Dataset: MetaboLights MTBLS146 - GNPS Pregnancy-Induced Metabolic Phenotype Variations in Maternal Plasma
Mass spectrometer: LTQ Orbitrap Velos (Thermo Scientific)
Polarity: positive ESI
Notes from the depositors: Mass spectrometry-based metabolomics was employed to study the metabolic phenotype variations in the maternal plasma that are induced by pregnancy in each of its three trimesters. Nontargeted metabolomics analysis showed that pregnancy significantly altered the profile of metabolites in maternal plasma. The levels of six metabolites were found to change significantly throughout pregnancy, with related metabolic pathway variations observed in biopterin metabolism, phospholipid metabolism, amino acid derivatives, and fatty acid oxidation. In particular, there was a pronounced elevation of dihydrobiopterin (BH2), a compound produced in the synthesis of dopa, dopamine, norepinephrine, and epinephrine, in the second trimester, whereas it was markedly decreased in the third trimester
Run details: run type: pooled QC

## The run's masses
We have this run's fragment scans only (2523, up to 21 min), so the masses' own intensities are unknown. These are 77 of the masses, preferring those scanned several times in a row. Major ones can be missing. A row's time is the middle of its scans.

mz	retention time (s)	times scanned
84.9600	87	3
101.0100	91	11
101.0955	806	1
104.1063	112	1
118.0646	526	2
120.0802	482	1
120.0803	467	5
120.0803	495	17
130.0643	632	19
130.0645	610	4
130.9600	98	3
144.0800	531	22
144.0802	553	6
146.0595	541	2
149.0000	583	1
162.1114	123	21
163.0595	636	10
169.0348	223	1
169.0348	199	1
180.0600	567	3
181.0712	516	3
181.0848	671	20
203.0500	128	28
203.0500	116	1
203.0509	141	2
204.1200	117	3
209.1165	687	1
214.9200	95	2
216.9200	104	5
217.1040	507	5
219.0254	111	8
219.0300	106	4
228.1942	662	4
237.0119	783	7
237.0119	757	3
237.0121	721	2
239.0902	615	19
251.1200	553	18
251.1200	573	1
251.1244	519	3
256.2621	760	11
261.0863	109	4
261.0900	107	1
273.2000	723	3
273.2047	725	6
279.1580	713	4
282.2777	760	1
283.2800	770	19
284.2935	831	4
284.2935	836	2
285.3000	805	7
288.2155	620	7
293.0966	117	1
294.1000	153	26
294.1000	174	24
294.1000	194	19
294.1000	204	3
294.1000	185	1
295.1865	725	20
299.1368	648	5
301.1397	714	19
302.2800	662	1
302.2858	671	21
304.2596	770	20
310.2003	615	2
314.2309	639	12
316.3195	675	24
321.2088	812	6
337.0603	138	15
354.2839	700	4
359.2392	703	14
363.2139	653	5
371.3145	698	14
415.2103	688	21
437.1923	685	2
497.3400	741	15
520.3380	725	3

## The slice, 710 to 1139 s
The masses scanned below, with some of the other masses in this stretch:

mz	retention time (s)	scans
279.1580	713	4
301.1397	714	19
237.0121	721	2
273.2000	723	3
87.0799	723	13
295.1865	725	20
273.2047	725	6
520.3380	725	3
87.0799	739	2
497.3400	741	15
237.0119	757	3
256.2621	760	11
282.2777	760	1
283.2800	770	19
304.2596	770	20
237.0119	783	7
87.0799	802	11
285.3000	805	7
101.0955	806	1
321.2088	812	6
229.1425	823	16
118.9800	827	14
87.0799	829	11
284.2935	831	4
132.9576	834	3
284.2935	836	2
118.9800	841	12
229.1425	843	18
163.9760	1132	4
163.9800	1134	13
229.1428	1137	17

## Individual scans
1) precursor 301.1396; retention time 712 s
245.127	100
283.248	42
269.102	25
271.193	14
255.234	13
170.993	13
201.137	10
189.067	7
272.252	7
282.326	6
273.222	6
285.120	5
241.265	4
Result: Best ion formula, uncertain: C16H22NaO4+. This ion alone may not settle the call. Some main peaks are unassigned, so the spectrum may be mixed.

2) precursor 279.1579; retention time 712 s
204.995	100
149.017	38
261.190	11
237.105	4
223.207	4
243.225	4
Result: Best ion formula, uncertain: C16H23O4+. This scan alone may not settle the call. Some main peaks are unassigned, so the spectrum may be mixed.

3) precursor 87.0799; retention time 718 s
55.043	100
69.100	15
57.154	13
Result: Best ion formula, uncertain: C5H11O+. Some main peaks are unassigned, so the spectrum may be mixed.

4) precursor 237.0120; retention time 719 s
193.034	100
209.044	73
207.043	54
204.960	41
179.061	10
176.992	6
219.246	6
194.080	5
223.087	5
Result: Likely inorganic or metal-containing ion. This scan alone may not settle the call. (p = 0.62)

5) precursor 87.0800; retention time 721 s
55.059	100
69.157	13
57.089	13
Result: The ion is C5H11O+. This scan alone may not settle the call. Some main peaks are unassigned, so the spectrum may be mixed.

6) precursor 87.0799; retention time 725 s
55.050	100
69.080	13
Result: Best ion formula, uncertain: C5H11O+. This scan alone may not settle the call. Some main peaks are unassigned, so the spectrum may be mixed.

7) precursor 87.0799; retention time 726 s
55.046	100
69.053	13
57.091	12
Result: Best ion formula, uncertain: C5H11O+. This scan alone may not settle the call. Some main peaks are unassigned, so the spectrum may be mixed.

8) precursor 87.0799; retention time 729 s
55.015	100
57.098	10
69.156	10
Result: The ion is C5H11O+. This scan alone may not settle the call. Some main peaks are unassigned, so the spectrum may be mixed.

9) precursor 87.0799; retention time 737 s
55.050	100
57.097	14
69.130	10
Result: Best ion formula, uncertain: C5H11O+. This scan alone may not settle the call. Some main peaks are unassigned, so the spectrum may be mixed.

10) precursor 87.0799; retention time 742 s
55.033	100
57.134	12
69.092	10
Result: Best ion formula, uncertain: C5H11O+. This scan alone may not settle the call. Some main peaks are unassigned, so the spectrum may be mixed.

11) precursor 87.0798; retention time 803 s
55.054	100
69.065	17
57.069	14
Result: Likely formula C5H10O ([M+H]+, ion C5H11O+). (p = 0.98).
Structure candidates for C5H10O [M+H]+, most likely first:
- 17% Isovaleraldehyde, CC(C)CC=O
- 9% 2-methylbutanal, CCC(C)C=O
- 6% 2-methyl-3-buten-2-ol, C=CC(C)(C)O
- 4% 2-penten-1-ol, CCC=CCO
- 64% other
Assigned peaks:
- 57.069 = C4H9+ loss of CH2O
- 55.054 = C4H7+ loss of CH4O

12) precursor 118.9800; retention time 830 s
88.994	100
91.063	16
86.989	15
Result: Likely inorganic or metal-containing ion. This scan alone may not settle the call. (p = 0.78)

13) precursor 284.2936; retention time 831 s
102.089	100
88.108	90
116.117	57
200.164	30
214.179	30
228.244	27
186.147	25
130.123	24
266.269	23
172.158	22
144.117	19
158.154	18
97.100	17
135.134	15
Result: Best ion formula, uncertain: C18H38NO+. This scan alone may not settle the call. Some main peaks are unassigned, so the spectrum may be mixed.

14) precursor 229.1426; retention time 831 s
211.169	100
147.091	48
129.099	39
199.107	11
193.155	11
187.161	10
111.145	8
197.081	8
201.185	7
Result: Best ion formula, uncertain: C12H21O4+. This scan alone may not settle the call. Some main peaks are unassigned, so the spectrum may be mixed.

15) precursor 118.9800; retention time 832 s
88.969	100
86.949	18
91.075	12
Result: Likely inorganic or metal-containing ion. This scan alone may not settle the call. (p = 0.78)

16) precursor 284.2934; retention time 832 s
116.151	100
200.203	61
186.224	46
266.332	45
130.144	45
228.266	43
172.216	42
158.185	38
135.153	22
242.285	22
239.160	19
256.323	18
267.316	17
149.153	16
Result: Best ion formula, uncertain: C18H38NO+. This scan alone may not settle the call. Some main peaks are unassigned, so the spectrum may be mixed.

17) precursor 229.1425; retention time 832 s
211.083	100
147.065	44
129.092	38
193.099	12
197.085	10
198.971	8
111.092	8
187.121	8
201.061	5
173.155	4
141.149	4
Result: Best ion formula, uncertain: C12H21O4+. This scan alone may not settle the call. Some main peaks are unassigned, so the spectrum may be mixed.

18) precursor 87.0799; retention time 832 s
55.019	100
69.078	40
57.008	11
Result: Best ion formula, uncertain: C5H11O+. This scan alone may not settle the call. Some main peaks are unassigned, so the spectrum may be mixed.

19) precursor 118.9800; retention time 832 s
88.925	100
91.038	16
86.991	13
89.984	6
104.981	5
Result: Likely inorganic or metal-containing ion. This scan alone may not settle the call. (p = 0.78)

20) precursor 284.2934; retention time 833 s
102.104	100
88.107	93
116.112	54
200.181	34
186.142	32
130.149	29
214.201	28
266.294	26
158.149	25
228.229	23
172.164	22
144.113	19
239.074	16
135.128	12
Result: Best ion formula, uncertain: C18H38NO+. This scan alone may not settle the call. Some main peaks are unassigned, so the spectrum may be mixed.

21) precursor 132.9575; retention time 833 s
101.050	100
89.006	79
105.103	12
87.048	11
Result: Likely inorganic or metal-containing ion. This scan alone may not settle the call. (p = 0.69)

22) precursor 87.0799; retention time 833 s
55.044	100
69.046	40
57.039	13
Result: The ion is C5H11O+. This scan alone may not settle the call. Some main peaks are unassigned, so the spectrum may be mixed.

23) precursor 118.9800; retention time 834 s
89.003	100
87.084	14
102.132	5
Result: Likely inorganic or metal-containing ion. This scan alone may not settle the call. (p = 0.78)

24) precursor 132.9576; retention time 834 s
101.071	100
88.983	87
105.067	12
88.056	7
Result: Likely inorganic or metal-containing ion. This scan alone may not settle the call. (p = 0.71)

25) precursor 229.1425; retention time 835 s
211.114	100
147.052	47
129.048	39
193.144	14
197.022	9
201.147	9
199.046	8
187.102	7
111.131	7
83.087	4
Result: Best ion formula, uncertain: C12H21O4+. This scan alone may not settle the call. Some main peaks are unassigned, so the spectrum may be mixed.

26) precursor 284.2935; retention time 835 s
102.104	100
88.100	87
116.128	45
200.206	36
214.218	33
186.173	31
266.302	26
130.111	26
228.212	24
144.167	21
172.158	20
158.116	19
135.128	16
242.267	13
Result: Best ion formula, uncertain: C18H38NO+. This scan alone may not settle the call. Some main peaks are unassigned, so the spectrum may be mixed.

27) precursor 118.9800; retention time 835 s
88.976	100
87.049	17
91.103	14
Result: Likely inorganic or metal-containing ion. This scan alone may not settle the call. (p = 0.78)

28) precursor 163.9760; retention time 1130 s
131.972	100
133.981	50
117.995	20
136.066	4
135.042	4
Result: Likely inorganic or metal-containing ion. This scan alone may not settle the call. (p = 0.71)

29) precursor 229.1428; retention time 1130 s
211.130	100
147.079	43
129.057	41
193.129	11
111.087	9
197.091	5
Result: Best ion formula, uncertain: C12H21O4+. This scan alone may not settle the call.

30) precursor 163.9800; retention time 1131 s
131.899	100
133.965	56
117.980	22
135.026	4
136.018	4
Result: Likely inorganic or metal-containing ion. This scan alone may not settle the call. (p = 0.78)

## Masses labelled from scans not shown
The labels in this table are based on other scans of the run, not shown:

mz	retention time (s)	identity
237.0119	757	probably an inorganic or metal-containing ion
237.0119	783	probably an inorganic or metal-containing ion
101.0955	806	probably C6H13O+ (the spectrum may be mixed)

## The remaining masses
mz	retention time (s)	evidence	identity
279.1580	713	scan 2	tentatively C16H23O4+ (the spectrum may be mixed)
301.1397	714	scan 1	tentatively C16H22NaO4+ (the spectrum may be mixed)
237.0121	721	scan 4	probably an inorganic or metal-containing ion
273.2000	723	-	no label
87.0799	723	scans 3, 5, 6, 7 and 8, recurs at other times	tentatively C5H11O+ (the spectrum may be mixed) (perhaps background, or a peak's tail)
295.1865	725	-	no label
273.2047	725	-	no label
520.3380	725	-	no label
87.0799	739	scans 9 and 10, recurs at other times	tentatively C5H11O+ (the spectrum may be mixed) (perhaps background, or a peak's tail)
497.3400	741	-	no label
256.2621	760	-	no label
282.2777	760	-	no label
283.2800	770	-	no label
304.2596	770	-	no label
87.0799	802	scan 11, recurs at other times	probably C5H10O [M+H]+ (perhaps background, or a peak's tail)
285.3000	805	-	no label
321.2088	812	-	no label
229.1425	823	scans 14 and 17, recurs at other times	tentatively C12H21O4+ (the spectrum may be mixed) (perhaps background, or a peak's tail)
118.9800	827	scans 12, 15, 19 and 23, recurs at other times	probably an inorganic or metal-containing ion (perhaps background, or a peak's tail)
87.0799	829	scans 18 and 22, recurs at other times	tentatively C5H11O+ (the spectrum may be mixed) (perhaps background, or a peak's tail)
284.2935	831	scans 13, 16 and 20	tentatively C18H38NO+ (the spectrum may be mixed)
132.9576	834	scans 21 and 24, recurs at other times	probably an inorganic or metal-containing ion (perhaps background, or a peak's tail)
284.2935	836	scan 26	tentatively C18H38NO+ (the spectrum may be mixed)
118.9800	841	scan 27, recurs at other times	probably an inorganic or metal-containing ion (perhaps background, or a peak's tail)
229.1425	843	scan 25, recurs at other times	tentatively C12H21O4+ (the spectrum may be mixed) (perhaps background, or a peak's tail)
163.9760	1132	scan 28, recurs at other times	probably an inorganic or metal-containing ion (perhaps background, or a peak's tail)
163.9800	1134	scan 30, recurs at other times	probably an inorganic or metal-containing ion (perhaps background, or a peak's tail)
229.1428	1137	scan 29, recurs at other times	tentatively C12H21O4+ (perhaps background, or a peak's tail)